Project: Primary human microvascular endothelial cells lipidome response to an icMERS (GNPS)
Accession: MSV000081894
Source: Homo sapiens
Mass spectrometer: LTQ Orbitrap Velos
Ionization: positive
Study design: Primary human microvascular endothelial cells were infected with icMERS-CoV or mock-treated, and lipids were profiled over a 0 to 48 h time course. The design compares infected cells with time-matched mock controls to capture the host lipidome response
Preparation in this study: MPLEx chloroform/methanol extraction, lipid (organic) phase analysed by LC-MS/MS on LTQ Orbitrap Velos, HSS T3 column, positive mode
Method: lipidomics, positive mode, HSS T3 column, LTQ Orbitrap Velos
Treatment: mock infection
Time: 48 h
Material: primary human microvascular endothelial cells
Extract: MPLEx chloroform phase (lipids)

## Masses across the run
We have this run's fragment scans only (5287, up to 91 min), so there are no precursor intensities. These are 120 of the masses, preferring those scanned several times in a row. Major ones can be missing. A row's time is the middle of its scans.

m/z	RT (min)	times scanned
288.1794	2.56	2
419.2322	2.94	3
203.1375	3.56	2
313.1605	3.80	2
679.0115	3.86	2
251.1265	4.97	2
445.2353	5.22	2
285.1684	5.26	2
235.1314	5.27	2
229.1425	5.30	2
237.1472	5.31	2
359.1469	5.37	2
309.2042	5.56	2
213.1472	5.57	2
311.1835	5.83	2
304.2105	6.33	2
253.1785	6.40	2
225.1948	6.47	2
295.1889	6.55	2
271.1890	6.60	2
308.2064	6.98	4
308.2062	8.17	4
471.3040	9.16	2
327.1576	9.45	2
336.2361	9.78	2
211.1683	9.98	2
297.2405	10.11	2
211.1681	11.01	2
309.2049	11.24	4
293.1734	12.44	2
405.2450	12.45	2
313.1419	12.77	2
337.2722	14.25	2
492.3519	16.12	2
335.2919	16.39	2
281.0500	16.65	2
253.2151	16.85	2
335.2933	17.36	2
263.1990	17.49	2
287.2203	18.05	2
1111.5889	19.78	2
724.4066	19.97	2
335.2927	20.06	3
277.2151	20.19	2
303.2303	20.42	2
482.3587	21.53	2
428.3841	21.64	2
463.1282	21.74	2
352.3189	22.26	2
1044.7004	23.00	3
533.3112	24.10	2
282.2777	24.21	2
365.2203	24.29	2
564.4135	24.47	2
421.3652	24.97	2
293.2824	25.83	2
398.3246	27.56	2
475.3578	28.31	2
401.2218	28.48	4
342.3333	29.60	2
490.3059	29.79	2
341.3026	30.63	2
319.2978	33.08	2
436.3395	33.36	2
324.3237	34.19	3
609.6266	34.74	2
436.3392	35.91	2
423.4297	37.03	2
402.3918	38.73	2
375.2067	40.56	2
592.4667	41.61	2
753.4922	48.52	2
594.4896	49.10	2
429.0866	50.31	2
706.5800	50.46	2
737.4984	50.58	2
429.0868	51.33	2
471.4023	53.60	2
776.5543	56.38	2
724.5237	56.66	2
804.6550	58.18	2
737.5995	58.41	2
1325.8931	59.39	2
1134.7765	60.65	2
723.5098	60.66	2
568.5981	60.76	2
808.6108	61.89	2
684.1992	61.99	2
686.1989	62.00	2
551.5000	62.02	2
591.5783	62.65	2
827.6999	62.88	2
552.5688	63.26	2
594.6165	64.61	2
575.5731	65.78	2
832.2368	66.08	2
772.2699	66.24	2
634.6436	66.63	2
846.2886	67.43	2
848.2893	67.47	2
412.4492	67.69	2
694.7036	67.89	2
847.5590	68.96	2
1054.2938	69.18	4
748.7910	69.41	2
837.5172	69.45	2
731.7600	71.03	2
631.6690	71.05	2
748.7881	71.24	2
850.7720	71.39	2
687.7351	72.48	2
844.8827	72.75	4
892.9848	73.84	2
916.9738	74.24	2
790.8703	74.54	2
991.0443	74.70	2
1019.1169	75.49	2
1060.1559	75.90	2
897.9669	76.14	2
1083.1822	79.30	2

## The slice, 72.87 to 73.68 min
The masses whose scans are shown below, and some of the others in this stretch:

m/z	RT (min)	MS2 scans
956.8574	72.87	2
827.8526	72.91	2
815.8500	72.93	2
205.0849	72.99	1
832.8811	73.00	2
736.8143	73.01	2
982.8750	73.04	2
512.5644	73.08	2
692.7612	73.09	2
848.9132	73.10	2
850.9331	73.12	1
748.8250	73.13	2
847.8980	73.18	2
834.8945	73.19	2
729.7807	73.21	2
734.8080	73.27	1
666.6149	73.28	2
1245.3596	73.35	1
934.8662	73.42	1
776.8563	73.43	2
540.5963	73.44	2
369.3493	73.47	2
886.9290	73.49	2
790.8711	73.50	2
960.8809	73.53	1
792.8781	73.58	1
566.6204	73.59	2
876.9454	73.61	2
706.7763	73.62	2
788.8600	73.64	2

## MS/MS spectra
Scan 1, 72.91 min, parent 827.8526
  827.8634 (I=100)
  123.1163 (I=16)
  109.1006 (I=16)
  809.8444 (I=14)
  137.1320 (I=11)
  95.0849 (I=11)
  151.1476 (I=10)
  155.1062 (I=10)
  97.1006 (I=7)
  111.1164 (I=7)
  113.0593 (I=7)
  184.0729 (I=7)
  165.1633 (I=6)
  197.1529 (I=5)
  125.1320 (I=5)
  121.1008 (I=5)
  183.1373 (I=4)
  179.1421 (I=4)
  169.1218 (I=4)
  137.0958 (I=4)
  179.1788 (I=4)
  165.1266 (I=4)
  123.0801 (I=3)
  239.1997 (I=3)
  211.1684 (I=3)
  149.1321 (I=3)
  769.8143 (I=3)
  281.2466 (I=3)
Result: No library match. Formula: undetermined. Losses from the precursor: H2O to 809.8444. Fragments with one fitting formula: 169.1218 C10H17O2+, 165.1633 C12H21+, 155.1062 C9H15O2+, 151.1476 C11H19+, 149.1321 C11H17+, 137.1320 C10H17+, 137.0958 C9H13O+, 125.1320 C9H17+, 123.1163 C9H15+, 123.0801 C8H11O+, 121.1008 C9H13+, 113.0593 C6H9O2+, 111.1164 C8H15+, 109.1006 C8H13+, 97.1006 C7H13+, 95.0849 C7H11+.

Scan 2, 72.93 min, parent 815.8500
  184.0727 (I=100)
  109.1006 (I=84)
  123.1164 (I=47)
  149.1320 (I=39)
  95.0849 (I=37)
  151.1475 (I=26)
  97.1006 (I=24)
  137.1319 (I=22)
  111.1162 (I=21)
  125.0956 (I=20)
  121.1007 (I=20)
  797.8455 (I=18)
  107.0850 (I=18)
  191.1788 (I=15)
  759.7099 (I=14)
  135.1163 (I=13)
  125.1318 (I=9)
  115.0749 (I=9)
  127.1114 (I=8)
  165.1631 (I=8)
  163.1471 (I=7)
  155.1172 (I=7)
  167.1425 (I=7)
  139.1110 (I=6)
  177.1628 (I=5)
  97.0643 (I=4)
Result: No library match. Formula: undetermined. Fragments with one fitting formula: 167.1425 C11H19O+, 165.1631 C12H21+, 163.1471 C12H19+, 155.1172 C8H15N2O+, 151.1475 C11H19+, 149.1320 C11H17+, 137.1319 C10H17+, 135.1163 C10H15+, 127.1114 C8H15O+, 125.1318 C9H17+, 125.0956 C8H13O+, 123.1164 C9H15+, 121.1007 C9H13+, 115.0749 C6H11O2+, 111.1162 C8H15+, 109.1006 C8H13+, 107.0850 C8H11+, 97.1006 C7H13+, 95.0849 C7H11+.

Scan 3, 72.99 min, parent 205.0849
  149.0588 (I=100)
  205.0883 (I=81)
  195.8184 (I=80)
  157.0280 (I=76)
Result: Ion formula probably C12H13O3+. Estimated probability 0.82.
Annotated peaks:
  149.0588 = C9H9O2+

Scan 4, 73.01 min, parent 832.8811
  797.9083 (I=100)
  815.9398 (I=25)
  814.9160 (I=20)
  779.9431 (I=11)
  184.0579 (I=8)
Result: Ion formula probably C56H114NO2+. A better scan would help confirm this. Some main peaks are unassigned, so the spectrum may be mixed.

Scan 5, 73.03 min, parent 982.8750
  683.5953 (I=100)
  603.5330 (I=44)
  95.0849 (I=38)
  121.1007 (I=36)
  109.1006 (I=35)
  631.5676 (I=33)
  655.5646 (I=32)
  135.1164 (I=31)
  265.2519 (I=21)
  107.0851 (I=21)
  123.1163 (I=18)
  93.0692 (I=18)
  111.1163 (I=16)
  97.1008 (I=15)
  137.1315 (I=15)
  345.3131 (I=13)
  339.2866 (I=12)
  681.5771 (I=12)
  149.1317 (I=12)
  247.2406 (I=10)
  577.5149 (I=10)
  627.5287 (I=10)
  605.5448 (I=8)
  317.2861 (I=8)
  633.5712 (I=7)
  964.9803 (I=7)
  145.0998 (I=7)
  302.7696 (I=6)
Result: Level 3: TG 60:5 | C63H112O6 | [M+NH4]+.
Annotated peaks:
  93.0692 = C7H9+
  95.0849 = C7H11+
  97.1008 = C7H13+
  107.0851 = C8H11+
  109.1006 = C8H13+
  111.1163 = C8H15+
  121.1007 = C9H13+
  123.1163 = C9H15+
  135.1164 = C10H15+
  137.1315 = C10H17+
  145.0998 = C11H13+
  149.1317 = C11H17+
  247.2406 = C18H31+
  265.2519 = C18H33O+
  339.2866 = C21H39O3+
  345.3131 = C24H41O+
  577.5149 = C37H69O4+
  603.5330 = C39H71O4+
  655.5646 = C43H75O4+
  681.5771 = C45H77O4+
  683.5953 = C45H79O4+

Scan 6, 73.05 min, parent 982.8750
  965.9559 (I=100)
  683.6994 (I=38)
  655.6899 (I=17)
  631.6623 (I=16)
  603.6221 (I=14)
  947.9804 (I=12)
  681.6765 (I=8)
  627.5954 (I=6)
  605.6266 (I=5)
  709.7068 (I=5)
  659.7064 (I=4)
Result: Ion formula probably C63H116NO6+. Some main peaks are unassigned, so the spectrum may be mixed.

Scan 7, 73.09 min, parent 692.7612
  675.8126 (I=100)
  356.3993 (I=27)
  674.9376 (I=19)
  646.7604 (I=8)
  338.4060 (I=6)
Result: Reads as inorganic or metal-containing ion. A better scan would help confirm this. Estimated probability 0.78.

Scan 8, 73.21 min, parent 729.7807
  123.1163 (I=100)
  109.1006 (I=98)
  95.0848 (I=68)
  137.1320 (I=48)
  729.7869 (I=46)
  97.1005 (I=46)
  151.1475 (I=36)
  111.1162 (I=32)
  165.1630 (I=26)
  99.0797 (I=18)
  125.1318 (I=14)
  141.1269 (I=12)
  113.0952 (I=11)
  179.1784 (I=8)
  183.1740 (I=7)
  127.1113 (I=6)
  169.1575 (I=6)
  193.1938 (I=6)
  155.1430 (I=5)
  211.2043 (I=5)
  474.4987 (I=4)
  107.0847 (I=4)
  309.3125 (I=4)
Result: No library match. Tentative formulas, best first: C51H101O+ 0.89. Top candidate: [M+H]+ of C51H100O. Under C51H101O+: fragment formulas: 309.3125 C21H41O+, 211.2043 C14H27O+, 193.1938 C14H25+, 183.1740 C12H23O+, 179.1784 C13H23+, 169.1575 C11H21O+, 165.1630 C12H21+, 155.1430 C10H19O+, 151.1475 C11H19+, 141.1269 C9H17O+, 137.1320 C10H17+, 127.1113 C8H15O+, 125.1318 C9H17+, 123.1163 C9H15+, 113.0952 C7H13O+, 111.1162 C8H15+, 109.1006 C8H13+, 107.0847 C8H11+, 99.0797 C6H11O+, 97.1005 C7H13+, 95.0848 C7H11+.

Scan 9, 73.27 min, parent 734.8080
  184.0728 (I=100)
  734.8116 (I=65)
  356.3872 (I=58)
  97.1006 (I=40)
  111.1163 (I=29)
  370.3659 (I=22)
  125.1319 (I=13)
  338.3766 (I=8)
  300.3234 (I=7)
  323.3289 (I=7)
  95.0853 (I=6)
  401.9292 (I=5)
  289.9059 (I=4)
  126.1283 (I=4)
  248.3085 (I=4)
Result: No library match. Formula: undetermined. Fragments with one fitting formula: 125.1319 C9H17+, 111.1163 C8H15+, 97.1006 C7H13+, 95.0853 C7H11+.

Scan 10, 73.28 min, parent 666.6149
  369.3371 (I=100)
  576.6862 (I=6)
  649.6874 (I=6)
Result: Composition C45H80NO2+; not identified further. A better scan would help confirm this. Estimated probability 0.92.
Annotated peaks:
  369.3371 = C26H43N+•

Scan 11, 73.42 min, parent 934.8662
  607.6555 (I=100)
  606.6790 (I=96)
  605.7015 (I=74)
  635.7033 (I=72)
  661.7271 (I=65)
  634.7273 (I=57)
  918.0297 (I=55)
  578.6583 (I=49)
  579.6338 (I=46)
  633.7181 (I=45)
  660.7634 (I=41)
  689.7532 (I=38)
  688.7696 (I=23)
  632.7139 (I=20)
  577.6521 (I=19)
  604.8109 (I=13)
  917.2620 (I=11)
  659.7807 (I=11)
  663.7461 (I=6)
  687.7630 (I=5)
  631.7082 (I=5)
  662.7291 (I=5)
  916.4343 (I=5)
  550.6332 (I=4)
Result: Ion formula probably C59H114NO6+. What was isolated is the M+2 isotope of that ion.

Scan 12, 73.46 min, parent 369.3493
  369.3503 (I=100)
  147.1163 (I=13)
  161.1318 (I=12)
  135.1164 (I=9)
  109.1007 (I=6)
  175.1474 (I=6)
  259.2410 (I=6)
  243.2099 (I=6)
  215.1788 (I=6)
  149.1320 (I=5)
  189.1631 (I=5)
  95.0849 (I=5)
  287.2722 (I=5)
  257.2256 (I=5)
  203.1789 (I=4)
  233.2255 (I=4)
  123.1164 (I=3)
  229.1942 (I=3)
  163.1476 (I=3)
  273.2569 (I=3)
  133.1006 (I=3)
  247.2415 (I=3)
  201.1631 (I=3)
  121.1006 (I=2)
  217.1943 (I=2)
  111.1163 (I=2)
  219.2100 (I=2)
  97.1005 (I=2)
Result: Composition C27H45+; not identified further. Estimated probability 1.00. Likely class: Steroids and steroid derivatives.
Annotated peaks:
  95.0849 = C7H11+
  97.1005 = C7H13+
  109.1007 = C8H13+
  111.1163 = C8H15+
  121.1006 = C9H13+
  123.1164 = C9H15+
  133.1006 = C10H13+
  135.1164 = C10H15+
  147.1163 = C11H15+
  149.1320 = C11H17+
  161.1318 = C12H17+
  163.1476 = C12H19+
  175.1474 = C13H19+
  189.1631 = C14H21+
  201.1631 = C15H21+
  203.1789 = C15H23+
  215.1788 = C16H23+
  217.1943 = C16H25+
  219.2100 = C16H27+
  229.1942 = C17H25+
  233.2255 = C17H29+
  243.2099 = C18H27+
  247.2415 = C18H31+
  257.2256 = C19H29+
  259.2410 = C19H31+
  273.2569 = C20H33+
  287.2722 = C21H35+
  369.3503 = C27H45+ precursor

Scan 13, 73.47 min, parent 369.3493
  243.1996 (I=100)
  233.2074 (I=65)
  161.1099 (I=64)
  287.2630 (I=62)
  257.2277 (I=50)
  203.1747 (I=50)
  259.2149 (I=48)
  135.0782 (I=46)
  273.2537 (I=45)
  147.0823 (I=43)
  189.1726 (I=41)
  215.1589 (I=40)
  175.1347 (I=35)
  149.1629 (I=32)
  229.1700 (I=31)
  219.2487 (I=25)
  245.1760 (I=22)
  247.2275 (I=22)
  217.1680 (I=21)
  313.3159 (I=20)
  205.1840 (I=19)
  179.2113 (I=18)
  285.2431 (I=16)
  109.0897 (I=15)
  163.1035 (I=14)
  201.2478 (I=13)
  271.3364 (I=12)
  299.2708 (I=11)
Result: Composition C27H45+; not identified further. A better scan would help confirm this. Some main peaks are unassigned, so the spectrum may be mixed.

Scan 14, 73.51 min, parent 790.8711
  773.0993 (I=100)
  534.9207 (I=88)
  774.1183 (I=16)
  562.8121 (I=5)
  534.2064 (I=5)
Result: Ion formula probably C54H112NO+. A better scan would help confirm this.

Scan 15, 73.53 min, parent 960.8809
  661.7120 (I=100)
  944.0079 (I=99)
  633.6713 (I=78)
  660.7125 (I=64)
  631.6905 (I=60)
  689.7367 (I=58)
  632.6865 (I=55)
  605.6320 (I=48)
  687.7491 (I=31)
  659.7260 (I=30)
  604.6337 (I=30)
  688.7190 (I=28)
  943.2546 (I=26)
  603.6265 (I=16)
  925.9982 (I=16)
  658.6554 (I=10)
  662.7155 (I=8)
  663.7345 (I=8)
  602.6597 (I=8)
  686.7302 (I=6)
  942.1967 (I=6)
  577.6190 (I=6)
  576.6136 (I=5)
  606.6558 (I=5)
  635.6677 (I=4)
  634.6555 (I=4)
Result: Ion formula probably C61H116NO6+. What was isolated is the M+2 isotope of that ion.

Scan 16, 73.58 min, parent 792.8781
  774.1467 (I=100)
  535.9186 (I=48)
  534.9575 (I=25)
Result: Ion formula probably C54H112NO+. What was isolated is the M+2 isotope of that ion.

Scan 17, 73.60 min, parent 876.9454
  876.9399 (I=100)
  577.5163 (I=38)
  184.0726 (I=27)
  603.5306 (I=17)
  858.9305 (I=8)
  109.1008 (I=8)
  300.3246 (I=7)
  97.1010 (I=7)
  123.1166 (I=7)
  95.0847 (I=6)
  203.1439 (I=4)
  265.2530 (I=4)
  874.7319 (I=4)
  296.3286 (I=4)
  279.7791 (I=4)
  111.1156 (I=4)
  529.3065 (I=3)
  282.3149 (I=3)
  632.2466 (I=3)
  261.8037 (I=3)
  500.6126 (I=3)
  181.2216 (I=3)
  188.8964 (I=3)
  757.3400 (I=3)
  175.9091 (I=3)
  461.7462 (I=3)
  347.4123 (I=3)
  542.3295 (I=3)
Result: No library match. Formula: undetermined. Fragments with one fitting formula: 123.1166 C9H15+, 109.1008 C8H13+, 97.1010 C7H13+, 95.0847 C7H11+.

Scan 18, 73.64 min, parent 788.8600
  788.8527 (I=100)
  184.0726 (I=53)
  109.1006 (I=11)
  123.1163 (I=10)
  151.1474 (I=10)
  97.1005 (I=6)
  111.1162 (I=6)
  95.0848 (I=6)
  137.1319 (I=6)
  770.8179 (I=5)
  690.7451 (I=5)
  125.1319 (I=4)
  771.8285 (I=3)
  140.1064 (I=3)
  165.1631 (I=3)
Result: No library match. Formula: undetermined. Fragments with one fitting formula: 165.1631 C12H21+, 151.1474 C11H19+, 140.1064 C8H14NO+, 137.1319 C10H17+, 125.1319 C9H17+, 123.1163 C9H15+, 111.1162 C8H15+, 109.1006 C8H13+, 97.1005 C7H13+, 95.0848 C7H11+.

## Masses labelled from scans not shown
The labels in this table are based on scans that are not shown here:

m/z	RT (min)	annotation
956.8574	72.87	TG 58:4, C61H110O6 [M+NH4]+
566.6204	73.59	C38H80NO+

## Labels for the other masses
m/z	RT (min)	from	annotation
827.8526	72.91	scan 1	unknown
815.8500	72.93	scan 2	unknown
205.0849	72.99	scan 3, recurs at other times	tentatively C12H13O3+ (perhaps background, or a peak's tail)
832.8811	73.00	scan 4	tentatively C56H114NO2+ (the spectrum may be mixed)
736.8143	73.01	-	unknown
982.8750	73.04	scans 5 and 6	TG 60:5, C63H112O6 [M+NH4]+
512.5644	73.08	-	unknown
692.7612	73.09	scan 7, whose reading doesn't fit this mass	unknown
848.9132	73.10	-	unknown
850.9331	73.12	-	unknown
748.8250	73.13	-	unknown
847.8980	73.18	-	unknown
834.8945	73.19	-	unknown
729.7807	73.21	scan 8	unknown
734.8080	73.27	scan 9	unknown
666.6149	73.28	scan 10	probably C45H80NO2+
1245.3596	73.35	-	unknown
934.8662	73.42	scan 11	perhaps an isotope peak of C59H114NO6+
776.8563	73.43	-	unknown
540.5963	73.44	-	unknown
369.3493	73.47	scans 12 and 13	C27H45+
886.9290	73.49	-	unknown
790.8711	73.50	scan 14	tentatively C54H112NO+
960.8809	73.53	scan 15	perhaps an isotope peak of C61H116NO6+
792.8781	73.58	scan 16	perhaps an isotope peak of C54H112NO+
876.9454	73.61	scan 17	unknown
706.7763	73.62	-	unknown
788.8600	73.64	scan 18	unknown